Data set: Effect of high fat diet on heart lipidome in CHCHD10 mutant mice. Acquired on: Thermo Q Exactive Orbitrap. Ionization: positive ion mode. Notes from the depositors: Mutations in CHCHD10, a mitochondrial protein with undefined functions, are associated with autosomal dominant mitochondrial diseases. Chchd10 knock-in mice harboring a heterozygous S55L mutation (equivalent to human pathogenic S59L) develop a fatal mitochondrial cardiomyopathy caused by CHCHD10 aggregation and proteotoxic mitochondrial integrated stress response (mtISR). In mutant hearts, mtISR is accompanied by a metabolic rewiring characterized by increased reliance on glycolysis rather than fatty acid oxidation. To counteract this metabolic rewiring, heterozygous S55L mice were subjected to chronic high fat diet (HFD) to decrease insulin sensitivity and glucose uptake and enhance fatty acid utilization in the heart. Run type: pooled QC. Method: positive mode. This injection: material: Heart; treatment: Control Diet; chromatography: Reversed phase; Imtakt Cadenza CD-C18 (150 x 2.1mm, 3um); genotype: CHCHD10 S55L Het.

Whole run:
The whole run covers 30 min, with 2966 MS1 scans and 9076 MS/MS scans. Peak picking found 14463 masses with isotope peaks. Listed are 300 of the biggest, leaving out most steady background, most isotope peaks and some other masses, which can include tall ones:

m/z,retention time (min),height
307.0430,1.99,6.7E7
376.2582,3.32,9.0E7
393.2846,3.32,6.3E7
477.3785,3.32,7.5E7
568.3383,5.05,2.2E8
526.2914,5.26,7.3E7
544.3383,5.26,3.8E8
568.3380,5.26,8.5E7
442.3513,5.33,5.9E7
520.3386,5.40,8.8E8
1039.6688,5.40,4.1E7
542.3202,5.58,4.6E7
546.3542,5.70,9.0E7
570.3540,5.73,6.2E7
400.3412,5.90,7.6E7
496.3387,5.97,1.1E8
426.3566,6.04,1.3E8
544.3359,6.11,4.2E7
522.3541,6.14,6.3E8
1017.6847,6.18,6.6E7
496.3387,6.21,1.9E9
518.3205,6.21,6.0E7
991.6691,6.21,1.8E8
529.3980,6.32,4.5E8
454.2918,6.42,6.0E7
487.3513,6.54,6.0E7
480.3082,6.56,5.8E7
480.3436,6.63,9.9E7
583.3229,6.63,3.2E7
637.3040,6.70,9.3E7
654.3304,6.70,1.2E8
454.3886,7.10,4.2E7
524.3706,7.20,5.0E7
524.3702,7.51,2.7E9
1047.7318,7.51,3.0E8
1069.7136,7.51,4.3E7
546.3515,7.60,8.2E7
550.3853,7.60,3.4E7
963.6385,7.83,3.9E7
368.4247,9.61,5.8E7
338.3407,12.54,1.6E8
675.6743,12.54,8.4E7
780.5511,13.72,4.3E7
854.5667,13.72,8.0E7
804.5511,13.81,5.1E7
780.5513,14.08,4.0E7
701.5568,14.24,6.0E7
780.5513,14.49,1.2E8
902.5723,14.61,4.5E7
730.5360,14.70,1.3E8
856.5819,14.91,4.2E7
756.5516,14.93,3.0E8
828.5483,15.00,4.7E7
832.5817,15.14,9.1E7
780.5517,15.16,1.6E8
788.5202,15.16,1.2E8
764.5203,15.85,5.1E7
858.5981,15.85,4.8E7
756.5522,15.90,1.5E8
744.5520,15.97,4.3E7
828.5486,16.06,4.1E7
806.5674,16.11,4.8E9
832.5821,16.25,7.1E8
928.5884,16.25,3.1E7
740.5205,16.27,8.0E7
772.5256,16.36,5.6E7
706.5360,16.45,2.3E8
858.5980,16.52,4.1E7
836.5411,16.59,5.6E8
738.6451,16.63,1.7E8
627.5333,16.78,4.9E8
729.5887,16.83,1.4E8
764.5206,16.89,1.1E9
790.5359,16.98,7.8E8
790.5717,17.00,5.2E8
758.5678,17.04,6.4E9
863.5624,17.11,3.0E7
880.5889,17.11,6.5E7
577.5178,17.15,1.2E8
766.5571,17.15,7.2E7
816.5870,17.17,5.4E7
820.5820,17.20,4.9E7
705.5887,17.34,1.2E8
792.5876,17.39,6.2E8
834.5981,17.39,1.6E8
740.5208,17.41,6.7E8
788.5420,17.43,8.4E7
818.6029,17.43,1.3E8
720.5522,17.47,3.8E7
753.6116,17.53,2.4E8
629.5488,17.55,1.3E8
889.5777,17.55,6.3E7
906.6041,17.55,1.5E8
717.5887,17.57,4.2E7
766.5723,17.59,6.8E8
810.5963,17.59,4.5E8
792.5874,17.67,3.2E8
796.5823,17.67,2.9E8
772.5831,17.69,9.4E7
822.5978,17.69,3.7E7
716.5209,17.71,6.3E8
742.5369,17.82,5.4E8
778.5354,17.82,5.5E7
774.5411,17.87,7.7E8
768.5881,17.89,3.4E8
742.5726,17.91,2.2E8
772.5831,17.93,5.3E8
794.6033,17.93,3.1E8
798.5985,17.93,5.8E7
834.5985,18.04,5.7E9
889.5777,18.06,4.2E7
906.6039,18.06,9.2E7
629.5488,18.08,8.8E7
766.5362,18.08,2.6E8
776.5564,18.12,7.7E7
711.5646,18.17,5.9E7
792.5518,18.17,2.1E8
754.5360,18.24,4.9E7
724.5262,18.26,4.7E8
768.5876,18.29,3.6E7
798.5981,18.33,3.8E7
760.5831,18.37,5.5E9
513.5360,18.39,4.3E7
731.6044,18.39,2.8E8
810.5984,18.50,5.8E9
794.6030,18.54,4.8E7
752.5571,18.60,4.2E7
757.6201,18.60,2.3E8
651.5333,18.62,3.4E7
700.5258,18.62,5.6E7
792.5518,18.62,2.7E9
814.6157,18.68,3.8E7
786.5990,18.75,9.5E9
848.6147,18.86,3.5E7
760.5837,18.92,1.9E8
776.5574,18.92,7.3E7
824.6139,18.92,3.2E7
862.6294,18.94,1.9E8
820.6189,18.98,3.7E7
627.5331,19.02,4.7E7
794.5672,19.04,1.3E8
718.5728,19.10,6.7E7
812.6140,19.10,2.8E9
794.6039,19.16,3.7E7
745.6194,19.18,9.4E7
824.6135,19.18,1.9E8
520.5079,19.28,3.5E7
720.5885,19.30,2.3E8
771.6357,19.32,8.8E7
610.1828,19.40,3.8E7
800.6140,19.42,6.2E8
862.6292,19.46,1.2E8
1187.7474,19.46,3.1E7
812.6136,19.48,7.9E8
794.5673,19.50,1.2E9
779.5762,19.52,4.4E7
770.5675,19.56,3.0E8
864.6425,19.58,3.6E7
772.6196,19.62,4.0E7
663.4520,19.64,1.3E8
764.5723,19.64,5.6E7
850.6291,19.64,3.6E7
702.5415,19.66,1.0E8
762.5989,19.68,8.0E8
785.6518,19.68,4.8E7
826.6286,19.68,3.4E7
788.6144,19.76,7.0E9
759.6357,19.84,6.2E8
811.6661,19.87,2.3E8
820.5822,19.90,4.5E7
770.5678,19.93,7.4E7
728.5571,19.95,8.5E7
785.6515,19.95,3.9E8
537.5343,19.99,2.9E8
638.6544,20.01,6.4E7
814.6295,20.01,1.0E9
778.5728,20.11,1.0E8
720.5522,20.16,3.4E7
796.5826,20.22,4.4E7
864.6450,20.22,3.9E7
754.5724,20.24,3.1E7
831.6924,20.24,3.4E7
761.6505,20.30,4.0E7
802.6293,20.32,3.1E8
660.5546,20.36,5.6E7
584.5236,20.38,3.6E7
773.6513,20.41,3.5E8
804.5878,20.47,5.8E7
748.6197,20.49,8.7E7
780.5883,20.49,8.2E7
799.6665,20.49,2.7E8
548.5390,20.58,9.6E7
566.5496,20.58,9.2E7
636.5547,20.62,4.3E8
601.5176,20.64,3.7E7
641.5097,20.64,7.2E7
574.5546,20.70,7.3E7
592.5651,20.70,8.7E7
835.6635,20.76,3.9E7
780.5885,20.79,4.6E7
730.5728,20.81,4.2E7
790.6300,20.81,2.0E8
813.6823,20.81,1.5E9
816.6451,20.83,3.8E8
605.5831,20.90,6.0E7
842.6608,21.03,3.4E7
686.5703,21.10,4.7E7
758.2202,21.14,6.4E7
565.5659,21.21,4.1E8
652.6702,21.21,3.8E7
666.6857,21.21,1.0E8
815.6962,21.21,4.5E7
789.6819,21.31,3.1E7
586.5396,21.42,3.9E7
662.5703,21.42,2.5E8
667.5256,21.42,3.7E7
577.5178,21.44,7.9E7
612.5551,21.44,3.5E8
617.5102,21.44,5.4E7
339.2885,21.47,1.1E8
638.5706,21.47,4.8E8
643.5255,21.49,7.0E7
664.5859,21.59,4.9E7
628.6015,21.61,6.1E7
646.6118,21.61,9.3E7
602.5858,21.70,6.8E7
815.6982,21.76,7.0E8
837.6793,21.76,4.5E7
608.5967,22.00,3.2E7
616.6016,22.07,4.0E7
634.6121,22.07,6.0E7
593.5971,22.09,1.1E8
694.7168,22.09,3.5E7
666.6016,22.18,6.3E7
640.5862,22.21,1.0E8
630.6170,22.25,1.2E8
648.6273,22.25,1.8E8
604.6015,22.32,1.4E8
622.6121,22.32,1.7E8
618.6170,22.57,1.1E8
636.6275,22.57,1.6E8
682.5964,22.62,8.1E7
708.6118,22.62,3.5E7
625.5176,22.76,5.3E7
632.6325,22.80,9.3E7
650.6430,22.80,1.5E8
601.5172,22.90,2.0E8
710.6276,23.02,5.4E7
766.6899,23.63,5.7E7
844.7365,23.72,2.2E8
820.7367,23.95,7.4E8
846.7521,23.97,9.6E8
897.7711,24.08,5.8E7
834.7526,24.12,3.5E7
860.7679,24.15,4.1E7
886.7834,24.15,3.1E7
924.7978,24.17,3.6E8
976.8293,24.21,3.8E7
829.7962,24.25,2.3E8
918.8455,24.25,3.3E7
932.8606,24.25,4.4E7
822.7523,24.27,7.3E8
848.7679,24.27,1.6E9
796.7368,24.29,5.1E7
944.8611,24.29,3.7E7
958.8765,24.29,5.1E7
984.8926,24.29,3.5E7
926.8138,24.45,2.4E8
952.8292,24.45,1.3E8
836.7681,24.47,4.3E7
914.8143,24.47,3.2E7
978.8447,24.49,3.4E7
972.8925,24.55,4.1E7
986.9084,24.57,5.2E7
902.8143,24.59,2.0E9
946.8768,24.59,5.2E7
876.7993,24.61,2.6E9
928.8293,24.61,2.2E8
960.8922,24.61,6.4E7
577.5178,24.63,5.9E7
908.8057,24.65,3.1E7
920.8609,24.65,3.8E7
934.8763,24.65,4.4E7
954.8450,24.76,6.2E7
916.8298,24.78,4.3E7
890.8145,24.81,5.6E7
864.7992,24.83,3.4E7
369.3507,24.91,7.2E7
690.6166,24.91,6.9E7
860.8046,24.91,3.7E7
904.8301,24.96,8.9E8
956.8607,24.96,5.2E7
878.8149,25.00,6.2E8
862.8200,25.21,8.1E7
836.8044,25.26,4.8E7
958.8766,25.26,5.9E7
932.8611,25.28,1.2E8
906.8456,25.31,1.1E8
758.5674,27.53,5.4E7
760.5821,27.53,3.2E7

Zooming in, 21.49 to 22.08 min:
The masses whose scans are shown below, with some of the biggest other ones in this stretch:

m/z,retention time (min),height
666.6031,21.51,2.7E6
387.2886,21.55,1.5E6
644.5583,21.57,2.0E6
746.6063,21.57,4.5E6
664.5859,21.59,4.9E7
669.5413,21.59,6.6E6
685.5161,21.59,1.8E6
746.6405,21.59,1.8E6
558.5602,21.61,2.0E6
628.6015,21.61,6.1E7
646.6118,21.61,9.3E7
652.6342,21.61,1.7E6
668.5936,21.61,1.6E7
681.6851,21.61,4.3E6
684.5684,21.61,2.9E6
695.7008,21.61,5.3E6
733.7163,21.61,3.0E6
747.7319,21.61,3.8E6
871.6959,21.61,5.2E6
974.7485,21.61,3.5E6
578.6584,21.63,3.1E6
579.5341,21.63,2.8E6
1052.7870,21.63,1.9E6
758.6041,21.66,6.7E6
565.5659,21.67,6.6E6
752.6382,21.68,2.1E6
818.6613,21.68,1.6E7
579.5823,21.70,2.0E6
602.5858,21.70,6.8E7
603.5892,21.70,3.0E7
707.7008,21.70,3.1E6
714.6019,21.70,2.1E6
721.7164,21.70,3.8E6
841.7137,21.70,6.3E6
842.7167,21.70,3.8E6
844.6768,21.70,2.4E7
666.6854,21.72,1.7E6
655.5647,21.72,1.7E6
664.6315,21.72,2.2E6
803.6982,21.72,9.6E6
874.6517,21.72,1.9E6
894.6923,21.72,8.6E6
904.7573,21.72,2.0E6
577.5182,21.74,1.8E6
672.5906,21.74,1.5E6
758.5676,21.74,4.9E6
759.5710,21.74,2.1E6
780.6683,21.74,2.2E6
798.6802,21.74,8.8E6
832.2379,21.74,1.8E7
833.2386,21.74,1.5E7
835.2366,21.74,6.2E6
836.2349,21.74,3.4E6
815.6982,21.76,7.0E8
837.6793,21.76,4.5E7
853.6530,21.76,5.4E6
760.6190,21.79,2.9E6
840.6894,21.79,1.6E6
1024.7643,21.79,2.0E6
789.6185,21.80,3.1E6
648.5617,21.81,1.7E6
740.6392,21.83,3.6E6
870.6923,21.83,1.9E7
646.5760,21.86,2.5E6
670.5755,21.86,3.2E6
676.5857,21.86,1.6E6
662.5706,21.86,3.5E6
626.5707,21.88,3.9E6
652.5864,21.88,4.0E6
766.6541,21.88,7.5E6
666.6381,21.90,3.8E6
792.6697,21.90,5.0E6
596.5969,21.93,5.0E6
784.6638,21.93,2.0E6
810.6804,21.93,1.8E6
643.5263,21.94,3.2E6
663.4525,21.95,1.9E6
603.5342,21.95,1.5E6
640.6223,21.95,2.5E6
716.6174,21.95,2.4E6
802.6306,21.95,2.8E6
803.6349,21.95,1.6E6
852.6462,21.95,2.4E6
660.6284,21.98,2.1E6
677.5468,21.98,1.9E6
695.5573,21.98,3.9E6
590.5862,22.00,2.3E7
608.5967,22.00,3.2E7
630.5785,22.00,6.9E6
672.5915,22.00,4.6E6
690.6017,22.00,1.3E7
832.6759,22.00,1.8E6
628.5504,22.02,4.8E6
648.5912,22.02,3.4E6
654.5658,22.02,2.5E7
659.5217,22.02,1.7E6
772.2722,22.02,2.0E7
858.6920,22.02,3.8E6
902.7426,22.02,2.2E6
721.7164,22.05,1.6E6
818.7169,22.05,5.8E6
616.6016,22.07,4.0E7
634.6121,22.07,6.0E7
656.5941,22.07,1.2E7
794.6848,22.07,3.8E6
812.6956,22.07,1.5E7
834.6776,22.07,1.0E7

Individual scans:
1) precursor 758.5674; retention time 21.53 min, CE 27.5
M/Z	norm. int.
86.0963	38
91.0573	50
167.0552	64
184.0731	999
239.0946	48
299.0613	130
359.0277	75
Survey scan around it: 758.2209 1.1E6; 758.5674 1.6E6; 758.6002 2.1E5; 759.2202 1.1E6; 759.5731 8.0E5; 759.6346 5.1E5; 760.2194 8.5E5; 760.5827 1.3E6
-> C42H81NO8P+; most likely C42H80NO8P as [M+H]+. No structure assigned. The spectrum may be mixed.

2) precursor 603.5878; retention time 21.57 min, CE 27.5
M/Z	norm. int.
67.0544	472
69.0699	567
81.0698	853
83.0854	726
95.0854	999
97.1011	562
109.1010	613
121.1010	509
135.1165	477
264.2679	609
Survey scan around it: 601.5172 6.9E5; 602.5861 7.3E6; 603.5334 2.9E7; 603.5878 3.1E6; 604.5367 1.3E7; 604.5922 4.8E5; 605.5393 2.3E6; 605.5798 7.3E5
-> Fragments with one fitting formula: 135.1165 C10H15+, 121.1010 C9H13+, 109.1010 C8H13+, 97.1011 C7H13+, 95.0854 C7H11+, 83.0854 C6H11+, 81.0698 C6H9+, 69.0699 C5H9+, 67.0544 C5H7+. The spectrum may be mixed.

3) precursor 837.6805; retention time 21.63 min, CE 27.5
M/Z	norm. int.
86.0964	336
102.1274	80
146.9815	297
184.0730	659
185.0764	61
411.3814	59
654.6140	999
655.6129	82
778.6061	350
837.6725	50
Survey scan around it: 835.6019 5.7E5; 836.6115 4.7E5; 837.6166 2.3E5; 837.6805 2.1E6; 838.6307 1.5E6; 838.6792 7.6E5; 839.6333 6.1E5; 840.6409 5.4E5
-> Probably SM 42:1;O2, C47H95N2O6P, as [M+Na]+.
Annotated peaks: 837.6725: C47H95N2NaO6P+ precursor; 778.6061: C44H86NNaO6P+; 654.6140: C42H81NNaO2+; 411.3814: C26H51O3+; 146.9815: C2H5NaO4P+; 102.1274: C6H16N+; 86.0964: C5H12N+

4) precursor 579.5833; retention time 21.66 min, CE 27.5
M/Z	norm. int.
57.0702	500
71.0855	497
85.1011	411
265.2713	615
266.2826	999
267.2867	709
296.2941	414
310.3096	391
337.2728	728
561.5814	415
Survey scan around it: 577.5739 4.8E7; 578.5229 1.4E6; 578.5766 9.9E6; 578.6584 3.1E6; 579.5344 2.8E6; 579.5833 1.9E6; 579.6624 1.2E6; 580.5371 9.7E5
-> Fragments with one fitting formula: 85.1011 C6H13+, 71.0855 C5H11+, 57.0702 C4H9+. The spectrum may be mixed.

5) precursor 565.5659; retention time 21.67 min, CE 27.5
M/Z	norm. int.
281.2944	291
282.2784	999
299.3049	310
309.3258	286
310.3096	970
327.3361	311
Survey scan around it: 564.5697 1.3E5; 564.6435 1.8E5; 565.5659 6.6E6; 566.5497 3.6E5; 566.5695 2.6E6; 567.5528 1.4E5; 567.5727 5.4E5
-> Likely N-[2-(hexadecanoylamino)ethyl]octadecanamide, CCCCCCCCCCCCCCCCCC(=O)NCCNC(=O)CCCCCCCCCCCCCCC or a close isomer (C36H72N2O2, [M+H]+).
Annotated peaks: 327.3361: C20H43N2O+; 310.3096: C20H40NO+; 309.3258: C20H41N2+; 299.3049: C18H39N2O+; 282.2784: C18H36NO+; 281.2944: C18H37N2+

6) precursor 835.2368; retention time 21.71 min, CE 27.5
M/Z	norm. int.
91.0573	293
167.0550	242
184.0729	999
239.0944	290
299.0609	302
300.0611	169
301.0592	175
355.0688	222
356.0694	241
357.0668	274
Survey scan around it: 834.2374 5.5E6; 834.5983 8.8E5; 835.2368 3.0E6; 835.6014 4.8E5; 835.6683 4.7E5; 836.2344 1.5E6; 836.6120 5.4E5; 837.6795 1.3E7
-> Unknown.

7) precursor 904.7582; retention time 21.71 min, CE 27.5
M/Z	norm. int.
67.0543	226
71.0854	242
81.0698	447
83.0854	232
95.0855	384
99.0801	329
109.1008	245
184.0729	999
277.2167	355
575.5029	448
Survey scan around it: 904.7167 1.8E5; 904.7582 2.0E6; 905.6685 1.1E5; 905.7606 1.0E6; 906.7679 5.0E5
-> Fragments with one fitting formula: 109.1008 C8H13+, 99.0801 C6H11O+, 95.0855 C7H11+, 83.0854 C6H11+, 81.0698 C6H9+, 71.0854 C5H11+, 67.0543 C5H7+.

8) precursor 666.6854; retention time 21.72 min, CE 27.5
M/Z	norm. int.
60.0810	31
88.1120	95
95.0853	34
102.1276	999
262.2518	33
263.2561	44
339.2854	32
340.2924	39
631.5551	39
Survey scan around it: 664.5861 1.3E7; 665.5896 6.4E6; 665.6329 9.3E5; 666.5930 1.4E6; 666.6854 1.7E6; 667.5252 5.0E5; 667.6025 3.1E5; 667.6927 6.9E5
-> Fragments with one fitting formula: 102.1276 C6H16N+, 88.1120 C5H14N+. Tentative formulas, best first: C42H88N3O2+, score 0.09.

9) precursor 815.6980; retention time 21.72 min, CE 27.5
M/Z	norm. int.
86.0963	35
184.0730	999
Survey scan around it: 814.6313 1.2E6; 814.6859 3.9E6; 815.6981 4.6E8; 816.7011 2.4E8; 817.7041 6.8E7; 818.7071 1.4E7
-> Elutes with scan 3, and the two masses fit one molecule, C47H95N2O6P, as [M+Na]+ there and [M+H]+ here. Lipid SM 42:1;O2 (C47H95N2O6P, [M+H]+); chains and positions are not fixed.

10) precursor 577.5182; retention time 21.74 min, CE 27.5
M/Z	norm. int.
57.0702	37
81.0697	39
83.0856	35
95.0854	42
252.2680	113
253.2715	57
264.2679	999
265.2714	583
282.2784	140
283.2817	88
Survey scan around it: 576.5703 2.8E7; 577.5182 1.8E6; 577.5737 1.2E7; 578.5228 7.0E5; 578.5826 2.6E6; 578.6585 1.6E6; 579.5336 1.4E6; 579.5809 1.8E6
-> Ion formula probably C37H69O4+. This spectrum alone may not be enough to confirm it. Some main peaks are unassigned, so the spectrum may be mixed. The spectrum may be mixed.

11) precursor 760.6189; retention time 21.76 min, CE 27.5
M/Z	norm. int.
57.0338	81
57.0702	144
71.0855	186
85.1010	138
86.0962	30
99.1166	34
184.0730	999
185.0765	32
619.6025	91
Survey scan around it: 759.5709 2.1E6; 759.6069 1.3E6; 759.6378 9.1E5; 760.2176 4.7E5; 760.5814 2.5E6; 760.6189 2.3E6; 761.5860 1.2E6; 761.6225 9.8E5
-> Composition C43H87NO7P+; not identified further.
Annotated peaks: 619.6025: C41H79O3+; 85.1010: C6H13+; 71.0855: C5H11+; 57.0702: C4H9+; 57.0338: C3H5O+

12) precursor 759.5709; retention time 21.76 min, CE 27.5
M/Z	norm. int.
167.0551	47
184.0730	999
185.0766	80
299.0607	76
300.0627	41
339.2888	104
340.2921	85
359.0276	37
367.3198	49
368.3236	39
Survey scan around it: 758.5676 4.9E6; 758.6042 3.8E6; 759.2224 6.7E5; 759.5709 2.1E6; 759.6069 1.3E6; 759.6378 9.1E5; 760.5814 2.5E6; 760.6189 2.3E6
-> Likely CCCCCCCCC=CCCCCCCCC(=O)OCC(COP(=O)(O)OCCNC)OC(=O)CCCCCCCC=CCCCCCCCC or a close isomer (C42H80NO8P, [M+H]+). What was isolated is the M+1 isotope of that ion. The spectrum may be mixed.

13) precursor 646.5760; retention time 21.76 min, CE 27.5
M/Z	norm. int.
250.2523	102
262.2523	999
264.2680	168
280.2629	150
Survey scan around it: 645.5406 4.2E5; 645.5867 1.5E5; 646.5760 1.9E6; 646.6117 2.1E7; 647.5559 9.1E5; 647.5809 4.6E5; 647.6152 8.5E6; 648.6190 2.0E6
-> Tentatively the lipid Cer 41:4;O3 (C41H75NO4, [M+H]+). The spectrum may be mixed.
Annotated peaks: 280.2629: C18H34NO+; 264.2680: C18H34N+; 262.2523: C18H32N+; 250.2523: C17H32N+

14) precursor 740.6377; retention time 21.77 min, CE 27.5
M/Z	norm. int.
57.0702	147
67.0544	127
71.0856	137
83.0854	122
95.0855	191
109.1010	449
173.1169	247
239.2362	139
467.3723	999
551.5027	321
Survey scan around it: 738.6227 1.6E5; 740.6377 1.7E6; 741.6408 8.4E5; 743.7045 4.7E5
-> Ion formula probably C44H86NO7+.
Annotated peaks: 551.5027: C35H67O4+; 467.3723: C28H51O5+; 239.2362: C16H31O+; 173.1169: C9H17O3+; 109.1010: C8H13+; 95.0855: C7H11+; 83.0854: C6H11+; 71.0856: C5H11+; 67.0544: C5H7+; 57.0702: C4H9+

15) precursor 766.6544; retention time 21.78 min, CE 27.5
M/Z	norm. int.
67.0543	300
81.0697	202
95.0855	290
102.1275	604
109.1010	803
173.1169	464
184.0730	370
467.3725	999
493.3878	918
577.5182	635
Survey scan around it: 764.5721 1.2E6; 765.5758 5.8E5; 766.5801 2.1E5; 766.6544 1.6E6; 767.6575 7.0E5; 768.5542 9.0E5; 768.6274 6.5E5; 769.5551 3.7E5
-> Fragments with one fitting formula: 173.1169 C9H17O3+, 109.1010 C8H13+, 102.1275 C6H16N+, 95.0855 C7H11+, 81.0697 C6H9+, 67.0543 C5H7+.

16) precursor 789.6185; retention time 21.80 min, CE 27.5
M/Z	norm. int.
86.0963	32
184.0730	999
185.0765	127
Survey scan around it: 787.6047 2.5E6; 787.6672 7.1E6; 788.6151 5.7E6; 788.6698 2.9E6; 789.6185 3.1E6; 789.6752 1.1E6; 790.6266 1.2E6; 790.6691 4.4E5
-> Lipid PC 36:1 (C44H86NO8P, [M+H]+); chains and positions are not fixed. What was isolated is the M+1 isotope of that ion.

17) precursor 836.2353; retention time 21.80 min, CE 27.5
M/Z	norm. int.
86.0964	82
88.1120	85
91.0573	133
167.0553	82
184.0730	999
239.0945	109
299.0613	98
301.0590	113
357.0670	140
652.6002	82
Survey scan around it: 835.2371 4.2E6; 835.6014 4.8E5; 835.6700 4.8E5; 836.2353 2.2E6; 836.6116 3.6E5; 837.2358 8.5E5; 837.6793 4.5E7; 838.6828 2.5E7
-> Fragments with one fitting formula: 88.1120 C5H14N+, 86.0964 C5H12N+.

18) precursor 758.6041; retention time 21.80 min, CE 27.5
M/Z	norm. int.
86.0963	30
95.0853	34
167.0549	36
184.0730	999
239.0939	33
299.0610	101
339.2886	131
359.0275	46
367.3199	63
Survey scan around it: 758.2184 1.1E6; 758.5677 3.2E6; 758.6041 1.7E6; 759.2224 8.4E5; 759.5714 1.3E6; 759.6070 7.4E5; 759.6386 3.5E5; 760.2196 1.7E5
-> Ion formula probably C43H85NO7P+. The spectrum may be mixed.
Annotated peaks: 367.3199: C23H43O3+; 339.2886: C21H39O3+

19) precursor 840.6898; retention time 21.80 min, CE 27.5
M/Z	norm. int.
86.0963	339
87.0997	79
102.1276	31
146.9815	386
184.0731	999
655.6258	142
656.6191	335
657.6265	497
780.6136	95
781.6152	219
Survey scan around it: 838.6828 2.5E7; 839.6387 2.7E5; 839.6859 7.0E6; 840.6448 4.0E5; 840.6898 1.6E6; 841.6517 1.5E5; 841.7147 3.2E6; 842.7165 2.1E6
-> Mass differences fit C3H9N to 781.6152. Fragments with one fitting formula: 86.0963 C5H12N+.

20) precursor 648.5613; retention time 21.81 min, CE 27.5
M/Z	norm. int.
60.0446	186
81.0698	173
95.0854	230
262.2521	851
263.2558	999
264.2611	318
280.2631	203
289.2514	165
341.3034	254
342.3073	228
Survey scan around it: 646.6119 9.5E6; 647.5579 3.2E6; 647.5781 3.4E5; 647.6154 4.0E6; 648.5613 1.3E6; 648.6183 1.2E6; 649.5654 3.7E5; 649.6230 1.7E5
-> Fragments with one fitting formula: 95.0854 C7H11+, 81.0698 C6H9+, 60.0446 C2H6NO+.

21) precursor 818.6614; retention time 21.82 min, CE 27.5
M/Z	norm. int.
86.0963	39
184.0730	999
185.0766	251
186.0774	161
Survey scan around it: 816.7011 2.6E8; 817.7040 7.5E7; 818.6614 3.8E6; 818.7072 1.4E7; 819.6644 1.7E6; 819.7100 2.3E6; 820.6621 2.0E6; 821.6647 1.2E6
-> C46H93NO8P+; most likely C46H92NO8P as [M+H]+. No structure assigned.

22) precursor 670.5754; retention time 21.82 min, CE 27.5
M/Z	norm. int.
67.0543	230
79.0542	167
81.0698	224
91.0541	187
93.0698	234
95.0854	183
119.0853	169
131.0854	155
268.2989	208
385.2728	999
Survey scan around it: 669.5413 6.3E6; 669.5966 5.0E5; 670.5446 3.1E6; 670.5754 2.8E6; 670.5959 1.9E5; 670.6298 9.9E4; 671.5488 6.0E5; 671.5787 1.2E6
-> Composition C43H76NO4+; not identified further. Class: Glycerolipids.
Annotated peaks: 385.2728: C25H37O3+; 268.2989: C18H38N+; 131.0854: C10H11+; 119.0853: C9H11+; 95.0854: C7H11+; 93.0698: C7H9+; 91.0541: C7H7+; 81.0698: C6H9+; 79.0542: C6H7+; 67.0543: C5H7+

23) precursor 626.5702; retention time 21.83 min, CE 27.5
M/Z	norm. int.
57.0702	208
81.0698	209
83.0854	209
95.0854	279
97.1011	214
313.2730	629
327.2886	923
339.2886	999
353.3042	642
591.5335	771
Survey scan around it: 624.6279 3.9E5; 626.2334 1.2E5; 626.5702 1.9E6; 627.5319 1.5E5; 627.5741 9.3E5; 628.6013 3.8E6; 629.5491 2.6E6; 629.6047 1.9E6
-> Lipid: DG 35:1 (C38H72O5, [M+NH4]+).
Annotated peaks: 591.5335: C38H71O4+; 353.3042: C22H41O3+; 339.2886: C21H39O3+; 327.2886: C20H39O3+; 313.2730: C19H37O3+; 97.1011: C7H13+; 95.0854: C7H11+; 83.0854: C6H11+; 81.0698: C6H9+; 57.0702: C4H9+

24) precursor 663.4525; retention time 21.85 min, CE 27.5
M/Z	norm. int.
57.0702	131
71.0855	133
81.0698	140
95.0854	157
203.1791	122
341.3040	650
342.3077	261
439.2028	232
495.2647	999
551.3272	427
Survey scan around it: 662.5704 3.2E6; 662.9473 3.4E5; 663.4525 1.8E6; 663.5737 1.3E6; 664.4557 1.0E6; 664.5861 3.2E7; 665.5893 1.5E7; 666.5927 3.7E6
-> [M+H]+ of C42H63O4P; best candidate, uncertain: Tris(2,4-di-tert-butylphenyl)phosphate, CC(C)(C)c1ccc(OP(=O)(Oc2ccc(C(C)(C)C)cc2C(C)(C)C)Oc2ccc(C(C)(C)C)cc2C(C)(C)C)c(C(C)(C)C)c1.
Annotated peaks: 551.3272: C34H48O4P+; 495.2647: C30H40O4P+; 439.2028: C26H32O4P+; 203.1791: C15H23+; 95.0854: C7H11+; 81.0698: C6H9+; 71.0855: C5H11+; 57.0702: C4H9+
Chance of each structure for C42H63O4P [M+H]+: Tris(2,4-di-tert-butylphenyl)phosphate, CC(C)(C)c1ccc(OP(=O)(Oc2ccc(C(C)(C)C)cc2C(C)(C)C)Oc2ccc(C(C)(C)C)cc2C(C)(C)C)c(C(C)(C)C)c1: 0.55; tris(3,5-ditert-butylphenyl) phosphate, CC(C)(C)c1cc(OP(=O)(Oc2cc(C(C)(C)C)cc(C(C)(C)C)c2)Oc2cc(C(C)(C)C)cc(C(C)(C)C)c2)cc(C(C)(C)C)c1: 0.08; tris(2,5-ditert-butylphenyl) phosphate, CC(C)(C)c1ccc(C(C)(C)C)c(OP(=O)(Oc2cc(C(C)(C)C)ccc2C(C)(C)C)Oc2cc(C(C)(C)C)ccc2C(C)(C)C)c1: 0.05; tris(3,4-ditert-butylphenyl) phosphate, CC(C)(C)c1ccc(OP(=O)(Oc2ccc(C(C)(C)C)c(C(C)(C)C)c2)Oc2ccc(C(C)(C)C)c(C(C)(C)C)c2)cc1C(C)(C)C: 0.04; not listed: 0.28

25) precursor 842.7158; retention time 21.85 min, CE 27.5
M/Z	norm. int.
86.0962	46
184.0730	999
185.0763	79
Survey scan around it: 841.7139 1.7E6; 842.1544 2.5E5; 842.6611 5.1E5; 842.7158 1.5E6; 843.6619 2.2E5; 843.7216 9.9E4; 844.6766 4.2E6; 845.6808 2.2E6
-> Lipid SM 44:2;O2 (C49H97N2O6P, [M+H]+); chains and positions are not fixed. What was isolated is the M+1 isotope of that ion.

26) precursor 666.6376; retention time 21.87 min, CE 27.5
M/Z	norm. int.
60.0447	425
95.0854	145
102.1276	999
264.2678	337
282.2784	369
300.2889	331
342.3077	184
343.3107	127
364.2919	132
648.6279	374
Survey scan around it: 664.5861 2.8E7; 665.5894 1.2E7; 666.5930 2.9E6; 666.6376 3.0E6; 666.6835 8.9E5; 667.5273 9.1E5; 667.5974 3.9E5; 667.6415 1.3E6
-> C42H84NO4+; most likely C42H83NO4 as [M+H]+. No structure assigned.
Annotated peaks: 648.6279: C42H82NO3+; 300.2889: C18H38NO2+; 282.2784: C18H36NO+; 264.2678: C18H34N+; 102.1276: C6H16N+; 95.0854: C7H11+; 60.0447: C2H6NO+

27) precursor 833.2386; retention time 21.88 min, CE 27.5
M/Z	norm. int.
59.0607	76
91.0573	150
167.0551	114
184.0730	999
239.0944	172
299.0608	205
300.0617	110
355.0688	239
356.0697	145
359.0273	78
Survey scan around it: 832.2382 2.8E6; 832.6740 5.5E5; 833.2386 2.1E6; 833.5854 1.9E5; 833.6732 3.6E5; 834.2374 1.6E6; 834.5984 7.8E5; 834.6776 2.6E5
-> Likely siloxane background ion.

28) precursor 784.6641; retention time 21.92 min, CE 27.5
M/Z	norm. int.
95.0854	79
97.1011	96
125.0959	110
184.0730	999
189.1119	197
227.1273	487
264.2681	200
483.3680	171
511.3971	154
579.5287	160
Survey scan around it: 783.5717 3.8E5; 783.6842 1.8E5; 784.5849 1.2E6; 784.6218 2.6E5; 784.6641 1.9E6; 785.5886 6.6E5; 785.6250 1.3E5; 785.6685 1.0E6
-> Fragments with one fitting formula: 125.0959 C8H13O+, 97.1011 C7H13+, 95.0854 C7H11+.

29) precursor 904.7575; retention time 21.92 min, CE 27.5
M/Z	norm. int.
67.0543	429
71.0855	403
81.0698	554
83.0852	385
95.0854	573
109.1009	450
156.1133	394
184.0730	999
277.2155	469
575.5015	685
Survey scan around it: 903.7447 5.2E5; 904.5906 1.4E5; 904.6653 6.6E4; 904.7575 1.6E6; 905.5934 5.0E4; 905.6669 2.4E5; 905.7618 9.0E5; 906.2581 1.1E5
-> Fragments with one fitting formula: 156.1133 C7H14N3O+, 109.1009 C8H13+, 95.0854 C7H11+, 83.0852 C6H11+, 81.0698 C6H9+, 71.0855 C5H11+, 67.0543 C5H7+.

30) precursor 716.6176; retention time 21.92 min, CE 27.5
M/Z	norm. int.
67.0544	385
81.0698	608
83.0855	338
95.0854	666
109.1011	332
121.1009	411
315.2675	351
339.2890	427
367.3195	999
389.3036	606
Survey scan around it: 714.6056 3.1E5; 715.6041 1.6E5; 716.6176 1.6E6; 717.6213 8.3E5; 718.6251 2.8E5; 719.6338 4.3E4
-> [M+NH4]+ of DG 42:5, C45H78O5 (rule-based lipid annotation).
Annotated peaks: 389.3036: C25H41O3+; 367.3195: C23H43O3+; 339.2890: C21H39O3+; 315.2675: C22H35O+; 121.1009: C9H13+; 109.1011: C8H13+; 95.0854: C7H11+; 83.0855: C6H11+; 81.0698: C6H9+; 67.0544: C5H7+

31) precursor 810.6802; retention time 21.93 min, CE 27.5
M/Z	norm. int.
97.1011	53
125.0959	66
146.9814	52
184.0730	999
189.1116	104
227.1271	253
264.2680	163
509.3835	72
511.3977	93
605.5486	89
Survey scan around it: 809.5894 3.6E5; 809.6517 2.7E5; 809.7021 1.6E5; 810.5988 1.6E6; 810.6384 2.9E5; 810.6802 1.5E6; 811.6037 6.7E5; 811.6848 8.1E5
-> Fragments with one fitting formula: 125.0959 C8H13O+, 97.1011 C7H13+. The spectrum may be mixed.

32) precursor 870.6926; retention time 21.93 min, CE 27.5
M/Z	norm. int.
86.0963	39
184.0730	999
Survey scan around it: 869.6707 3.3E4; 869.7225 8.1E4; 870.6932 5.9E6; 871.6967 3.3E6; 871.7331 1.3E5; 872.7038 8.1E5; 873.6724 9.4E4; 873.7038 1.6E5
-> C50H97NO8P+; most likely C50H96NO8P as [M+H]+. No structure assigned. Class: Glycerophospholipids.

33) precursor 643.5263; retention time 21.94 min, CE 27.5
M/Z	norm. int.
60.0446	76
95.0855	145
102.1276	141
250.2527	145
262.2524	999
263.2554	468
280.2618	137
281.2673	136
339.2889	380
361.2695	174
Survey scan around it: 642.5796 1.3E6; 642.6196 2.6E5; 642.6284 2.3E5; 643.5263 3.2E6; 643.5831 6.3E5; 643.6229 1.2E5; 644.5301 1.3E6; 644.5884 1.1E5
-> Ion formula probably C39H72NaO5+. This scan alone may not settle the call.

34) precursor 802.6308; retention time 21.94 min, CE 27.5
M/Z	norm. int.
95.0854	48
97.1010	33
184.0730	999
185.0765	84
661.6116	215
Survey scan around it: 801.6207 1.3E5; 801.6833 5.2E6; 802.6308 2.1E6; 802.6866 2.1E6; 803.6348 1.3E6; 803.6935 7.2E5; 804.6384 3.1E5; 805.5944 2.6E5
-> Composition C45H89NO8P+; not identified further. Class: Glycerophospholipids.
Annotated peaks: 661.6116: C43H81O4+; 95.0854: C7H11+

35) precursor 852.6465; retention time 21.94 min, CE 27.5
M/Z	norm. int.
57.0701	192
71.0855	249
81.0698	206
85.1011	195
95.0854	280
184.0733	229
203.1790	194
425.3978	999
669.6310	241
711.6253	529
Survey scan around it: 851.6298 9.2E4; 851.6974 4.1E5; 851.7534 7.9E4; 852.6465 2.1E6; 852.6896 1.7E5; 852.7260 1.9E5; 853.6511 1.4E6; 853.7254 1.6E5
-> Composition C49H91NO8P+; not identified further. Class: Glycerophospholipids.
Annotated peaks: 711.6253: C47H83O4+; 669.6310: C42H86O3P+; 425.3978: C27H53O3+; 203.1790: C15H23+; 95.0854: C7H11+; 85.1011: C6H13+; 81.0698: C6H9+; 71.0855: C5H11+; 57.0701: C4H9+

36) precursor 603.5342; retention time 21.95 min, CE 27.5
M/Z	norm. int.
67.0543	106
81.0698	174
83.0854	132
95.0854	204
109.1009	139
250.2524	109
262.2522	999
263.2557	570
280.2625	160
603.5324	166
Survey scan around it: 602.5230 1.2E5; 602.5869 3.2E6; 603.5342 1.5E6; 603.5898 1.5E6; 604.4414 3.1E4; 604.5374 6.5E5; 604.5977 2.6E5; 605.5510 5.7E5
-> Ion formula probably C39H71O4+. This spectrum alone may not be enough to confirm it. Some main peaks are unassigned, so the spectrum may be mixed.

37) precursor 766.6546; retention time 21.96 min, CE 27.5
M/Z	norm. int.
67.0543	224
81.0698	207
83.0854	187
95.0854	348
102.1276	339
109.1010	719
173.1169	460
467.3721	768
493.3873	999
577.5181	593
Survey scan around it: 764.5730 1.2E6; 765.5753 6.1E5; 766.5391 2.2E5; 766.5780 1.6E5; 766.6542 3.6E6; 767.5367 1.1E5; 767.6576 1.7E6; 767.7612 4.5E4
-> Composition C46H88NO7+; not identified further. Class: Glycerolipids.
Annotated peaks: 577.5181: C37H69O4+; 493.3873: C30H53O5+; 467.3721: C28H51O5+; 173.1169: C9H17O3+; 109.1010: C8H13+; 95.0854: C7H11+; 83.0854: C6H11+; 81.0698: C6H9+; 67.0543: C5H7+

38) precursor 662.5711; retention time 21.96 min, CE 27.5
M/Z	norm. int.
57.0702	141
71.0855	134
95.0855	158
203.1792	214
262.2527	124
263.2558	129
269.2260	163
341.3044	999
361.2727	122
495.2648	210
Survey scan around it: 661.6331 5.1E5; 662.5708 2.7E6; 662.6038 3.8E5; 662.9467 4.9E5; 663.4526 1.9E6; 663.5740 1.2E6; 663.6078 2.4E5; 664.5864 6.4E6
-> C41H76NO5+; most likely C41H72O5 as [M+NH4]+. No structure assigned.
Annotated peaks: 361.2727: C23H37O3+; 341.3044: C21H41O3+; 269.2260: C20H29+; 262.2527: C18H32N+; 203.1792: C15H23+; 95.0855: C7H11+; 71.0855: C5H11+; 57.0702: C4H9+

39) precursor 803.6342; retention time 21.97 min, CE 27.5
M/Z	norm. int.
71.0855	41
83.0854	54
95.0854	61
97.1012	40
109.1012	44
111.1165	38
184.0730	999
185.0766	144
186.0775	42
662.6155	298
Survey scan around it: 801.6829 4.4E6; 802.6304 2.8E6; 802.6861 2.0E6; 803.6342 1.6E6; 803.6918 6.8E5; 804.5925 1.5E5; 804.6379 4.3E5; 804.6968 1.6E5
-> Composition C45H89NO8P+; not identified further. What was isolated is the M+1 isotope of that ion.

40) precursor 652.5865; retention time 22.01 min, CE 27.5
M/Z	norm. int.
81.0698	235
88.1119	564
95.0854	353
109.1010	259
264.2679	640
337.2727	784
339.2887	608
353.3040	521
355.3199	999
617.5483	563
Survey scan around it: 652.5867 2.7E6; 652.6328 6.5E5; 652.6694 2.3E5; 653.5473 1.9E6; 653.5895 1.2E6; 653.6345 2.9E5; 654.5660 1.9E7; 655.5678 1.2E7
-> Composition C40H78NO5+; not identified further. Class: Glycerolipids.
Annotated peaks: 617.5483: C40H73O4+; 355.3199: C22H43O3+; 353.3040: C22H41O3+; 339.2887: C21H39O3+; 337.2727: C21H37O3+; 264.2679: C18H34N+; 109.1010: C8H13+; 95.0854: C7H11+; 81.0698: C6H9+

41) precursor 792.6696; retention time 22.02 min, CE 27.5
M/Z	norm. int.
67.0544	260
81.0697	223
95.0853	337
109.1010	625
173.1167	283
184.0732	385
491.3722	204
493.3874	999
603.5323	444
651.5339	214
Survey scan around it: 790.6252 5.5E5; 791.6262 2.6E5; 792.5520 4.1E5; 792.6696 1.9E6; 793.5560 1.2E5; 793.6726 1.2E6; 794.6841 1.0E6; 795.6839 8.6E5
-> Fragments with one fitting formula: 173.1167 C9H17O3+, 109.1010 C8H13+, 95.0853 C7H11+, 81.0697 C6H9+, 67.0544 C5H7+.

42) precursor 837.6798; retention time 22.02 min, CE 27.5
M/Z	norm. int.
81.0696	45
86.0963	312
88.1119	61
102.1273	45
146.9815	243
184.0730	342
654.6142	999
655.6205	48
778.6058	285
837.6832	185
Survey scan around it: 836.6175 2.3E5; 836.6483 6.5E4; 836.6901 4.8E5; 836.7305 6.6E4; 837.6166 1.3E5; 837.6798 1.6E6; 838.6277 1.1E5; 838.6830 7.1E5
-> Probably SM 42:1;O2, C47H95N2O6P, as [M+Na]+.
Annotated peaks: 837.6832: C47H95N2NaO6P+ precursor; 778.6058: C44H86NNaO6P+; 654.6142: C42H81NNaO2+; 146.9815: C2H5NaO4P+; 102.1273: C6H16N+; 88.1119: C5H14N+; 86.0963: C5H12N+; 81.0696: C6H9+

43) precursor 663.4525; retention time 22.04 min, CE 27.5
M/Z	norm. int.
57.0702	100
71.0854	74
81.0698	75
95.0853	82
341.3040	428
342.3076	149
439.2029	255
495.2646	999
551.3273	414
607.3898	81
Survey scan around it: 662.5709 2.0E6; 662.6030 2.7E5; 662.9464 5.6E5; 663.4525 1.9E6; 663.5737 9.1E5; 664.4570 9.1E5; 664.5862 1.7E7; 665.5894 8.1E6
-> [M+H]+ of C42H63O4P; best candidate, uncertain: Tris(2,4-di-tert-butylphenyl)phosphate, CC(C)(C)c1ccc(OP(=O)(Oc2ccc(C(C)(C)C)cc2C(C)(C)C)Oc2ccc(C(C)(C)C)cc2C(C)(C)C)c(C(C)(C)C)c1.
Annotated peaks: 607.3898: C38H56O4P+; 551.3273: C34H48O4P+; 495.2646: C30H40O4P+; 439.2029: C26H32O4P+; 95.0853: C7H11+; 81.0698: C6H9+; 71.0854: C5H11+; 57.0702: C4H9+
Chance of each structure for C42H63O4P [M+H]+: Tris(2,4-di-tert-butylphenyl)phosphate, CC(C)(C)c1ccc(OP(=O)(Oc2ccc(C(C)(C)C)cc2C(C)(C)C)Oc2ccc(C(C)(C)C)cc2C(C)(C)C)c(C(C)(C)C)c1: 0.55; tris(3,5-ditert-butylphenyl) phosphate, CC(C)(C)c1cc(OP(=O)(Oc2cc(C(C)(C)C)cc(C(C)(C)C)c2)Oc2cc(C(C)(C)C)cc(C(C)(C)C)c2)cc(C(C)(C)C)c1: 0.09; tris(2,5-ditert-butylphenyl) phosphate, CC(C)(C)c1ccc(C(C)(C)C)c(OP(=O)(Oc2cc(C(C)(C)C)ccc2C(C)(C)C)Oc2cc(C(C)(C)C)ccc2C(C)(C)C)c1: 0.05; tris(3,4-ditert-butylphenyl) phosphate, CC(C)(C)c1ccc(OP(=O)(Oc2ccc(C(C)(C)C)c(C(C)(C)C)c2)Oc2ccc(C(C)(C)C)c(C(C)(C)C)c2)cc1C(C)(C)C: 0.05; tris(2,3-ditert-butylphenyl) phosphate, CC(C)(C)c1cccc(OP(=O)(Oc2cccc(C(C)(C)C)c2C(C)(C)C)Oc2cccc(C(C)(C)C)c2C(C)(C)C)c1C(C)(C)C: 0.03; not listed: 0.23

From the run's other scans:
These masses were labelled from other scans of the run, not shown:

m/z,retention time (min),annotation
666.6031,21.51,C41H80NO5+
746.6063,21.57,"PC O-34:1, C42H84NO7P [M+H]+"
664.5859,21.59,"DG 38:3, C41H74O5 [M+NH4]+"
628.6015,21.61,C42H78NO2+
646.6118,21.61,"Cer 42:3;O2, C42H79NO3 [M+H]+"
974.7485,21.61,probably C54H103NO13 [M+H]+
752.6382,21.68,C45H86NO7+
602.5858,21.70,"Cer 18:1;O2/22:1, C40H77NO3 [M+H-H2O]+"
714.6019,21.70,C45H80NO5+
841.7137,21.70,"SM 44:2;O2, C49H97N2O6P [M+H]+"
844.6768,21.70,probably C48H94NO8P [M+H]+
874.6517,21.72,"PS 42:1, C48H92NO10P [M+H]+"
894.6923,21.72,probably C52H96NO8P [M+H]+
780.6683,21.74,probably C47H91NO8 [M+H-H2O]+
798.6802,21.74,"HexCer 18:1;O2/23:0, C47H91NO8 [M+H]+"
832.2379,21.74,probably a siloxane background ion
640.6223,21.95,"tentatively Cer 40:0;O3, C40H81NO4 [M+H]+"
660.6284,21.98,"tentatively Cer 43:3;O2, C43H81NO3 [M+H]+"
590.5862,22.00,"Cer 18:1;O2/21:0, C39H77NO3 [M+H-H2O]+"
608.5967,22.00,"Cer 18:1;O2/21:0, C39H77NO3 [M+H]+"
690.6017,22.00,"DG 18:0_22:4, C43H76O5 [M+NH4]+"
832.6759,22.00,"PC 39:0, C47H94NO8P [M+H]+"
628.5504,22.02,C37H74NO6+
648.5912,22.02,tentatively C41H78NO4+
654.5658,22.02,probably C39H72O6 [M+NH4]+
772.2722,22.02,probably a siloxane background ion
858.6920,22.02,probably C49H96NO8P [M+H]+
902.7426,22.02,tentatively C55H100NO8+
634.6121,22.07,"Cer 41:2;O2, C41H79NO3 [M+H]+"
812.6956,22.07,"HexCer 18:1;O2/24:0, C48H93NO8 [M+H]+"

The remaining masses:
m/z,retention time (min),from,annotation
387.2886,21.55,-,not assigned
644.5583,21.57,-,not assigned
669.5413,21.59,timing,probably [M+Na]+ of the molecule that gives 664.5859 (DG 38:3)
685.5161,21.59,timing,probably [M+K]+ of the molecule that gives 664.5859 (DG 38:3)
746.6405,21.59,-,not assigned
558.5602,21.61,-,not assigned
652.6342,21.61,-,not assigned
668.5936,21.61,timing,probably [M+Na]+ of the molecule that gives 646.6118 (Cer 42:3;O2)
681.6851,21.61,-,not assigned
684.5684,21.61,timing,probably [M+K]+ of the molecule that gives 646.6118 (Cer 42:3;O2)
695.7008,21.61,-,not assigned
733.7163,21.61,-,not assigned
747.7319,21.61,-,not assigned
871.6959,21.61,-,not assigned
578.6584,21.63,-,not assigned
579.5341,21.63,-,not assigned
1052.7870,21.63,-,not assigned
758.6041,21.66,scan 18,tentatively C43H85NO7P+ (the spectrum may be mixed)
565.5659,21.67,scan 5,"likely N-[2-(hexadecanoylamino)ethyl]octadecanamide or an isomer, C36H72N2O2 [M+H]+, usually a lab contaminant"
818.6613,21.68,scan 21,probably C46H92NO8P [M+H]+
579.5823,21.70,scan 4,not assigned
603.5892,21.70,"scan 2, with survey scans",probably an isotope peak of 602.5858
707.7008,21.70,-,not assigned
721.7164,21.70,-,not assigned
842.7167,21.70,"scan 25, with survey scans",probably an isotope peak of 841.7137
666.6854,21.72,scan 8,not assigned
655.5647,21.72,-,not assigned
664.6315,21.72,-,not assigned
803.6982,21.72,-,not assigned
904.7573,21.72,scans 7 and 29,not assigned
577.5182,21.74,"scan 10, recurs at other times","tentatively C37H69O4+ (the spectrum may be mixed) (perhaps background, or a peak's tail)"
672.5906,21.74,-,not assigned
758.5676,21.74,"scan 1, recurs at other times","probably C42H80NO8P [M+H]+ (the spectrum may be mixed) (perhaps background, or a peak's tail)"
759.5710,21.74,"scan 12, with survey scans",probably an isotope peak of 758.5676
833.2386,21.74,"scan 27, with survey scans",probably an isotope peak of 832.2379
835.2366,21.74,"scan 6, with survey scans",probably an isotope peak of 832.2379
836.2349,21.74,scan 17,not assigned
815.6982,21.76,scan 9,"SM 42:1;O2, C47H95N2O6P [M+H]+"
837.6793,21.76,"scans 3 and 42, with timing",probably [M+Na]+ of the molecule that gives 815.6982 (SM 42:1;O2)
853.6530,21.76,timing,probably [M+K]+ of the molecule that gives 815.6982 (SM 42:1;O2)
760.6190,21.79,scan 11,C43H87NO7P+
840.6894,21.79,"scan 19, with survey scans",probably an isotope peak of 837.6793
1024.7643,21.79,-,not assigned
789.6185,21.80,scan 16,perhaps an isotope peak of C44H87NO8P+
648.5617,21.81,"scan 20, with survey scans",probably an isotope peak of 647.5578
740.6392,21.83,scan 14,tentatively C44H86NO7+
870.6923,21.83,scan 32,probably C50H96NO8P [M+H]+
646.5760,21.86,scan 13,"tentatively Cer 41:4;O3, C41H75NO4 [M+H]+ (the spectrum may be mixed)"
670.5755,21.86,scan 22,C43H76NO4+
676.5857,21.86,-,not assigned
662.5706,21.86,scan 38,probably C41H72O5 [M+NH4]+
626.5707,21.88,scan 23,"DG 35:1, C38H72O5 [M+NH4]+"
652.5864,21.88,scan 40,C40H78NO5+
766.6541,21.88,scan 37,C46H88NO7+
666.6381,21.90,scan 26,probably C42H83NO4 [M+H]+
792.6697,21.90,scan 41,not assigned
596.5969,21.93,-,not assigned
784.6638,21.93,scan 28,not assigned
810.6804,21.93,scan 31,not assigned
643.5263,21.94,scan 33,tentatively C39H72NaO5+
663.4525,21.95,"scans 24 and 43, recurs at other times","tentatively Tris(2,4-di-tert-butylphenyl)phosphate, C42H63O4P [M+H]+, usually a lab contaminant (perhaps background, or a peak's tail)"
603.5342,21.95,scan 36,tentatively C39H71O4+ (the spectrum may be mixed)
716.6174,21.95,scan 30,"DG 42:5, C45H78O5 [M+NH4]+"
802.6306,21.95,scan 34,C45H89NO8P+
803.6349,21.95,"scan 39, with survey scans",probably an isotope peak of 802.6306
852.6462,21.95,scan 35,C49H91NO8P+
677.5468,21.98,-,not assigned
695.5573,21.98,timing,probably [M+Na]+ of the molecule that gives 690.6017 (DG 18:0_22:4)
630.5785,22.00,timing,probably [M+Na]+ of the molecule that gives 608.5967 (Cer 18:1;O2/21:0)
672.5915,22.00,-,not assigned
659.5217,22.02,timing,probably [M+Na]+ of the molecule that gives 654.5658 (C39H72O6)
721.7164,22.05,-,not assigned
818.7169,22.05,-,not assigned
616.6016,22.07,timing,probably [M+H-H2O]+ of the molecule that gives 634.6121 (Cer 41:2;O2)
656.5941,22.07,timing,probably [M+Na]+ of the molecule that gives 634.6121 (Cer 41:2;O2)
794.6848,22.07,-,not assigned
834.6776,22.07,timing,probably [M+Na]+ of the molecule that gives 812.6956 (HexCer 18:1;O2/24:0)

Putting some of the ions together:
- At 21.59 min, 3 masses probably come from one molecule, DG 38:3 (C41H74O5): 664.5859 [M+NH4]+, 669.5413 [M+Na]+ and 685.5161 [M+K]+.
- At 21.61 min, 3 masses probably come from one molecule, Cer 42:3;O2 (C42H79NO3): 646.6118 [M+H]+, 668.5936 [M+Na]+ and 684.5684 [M+K]+.
- At 21.76 min, 3 masses probably come from one molecule, SM 42:1;O2 (C47H95N2O6P): 815.6982 [M+H]+, 837.6793 [M+Na]+ and 853.6530 [M+K]+.
- At 22.00 min, 2 masses probably come from one molecule, Cer 18:1;O2/21:0 (C39H77NO3): 608.5967 [M+H]+ and 630.5785 [M+Na]+.
- At 22.00 min, 2 masses probably come from one molecule, DG 18:0_22:4 (C43H76O5): 690.6017 [M+NH4]+ and 695.5573 [M+Na]+.
- At 22.02 min, 2 masses probably come from one molecule, C39H72O6: 654.5658 [M+NH4]+ and 659.5217 [M+Na]+.
- At 22.07 min, 3 masses probably come from one molecule, Cer 41:2;O2 (C41H79NO3): 634.6121 [M+H]+, 656.5941 [M+Na]+ and 616.6016 [M+H-H2O]+.
- At 22.07 min, 2 masses probably come from one molecule, HexCer 18:1;O2/24:0 (C48H93NO8): 812.6956 [M+H]+ and 834.6776 [M+Na]+.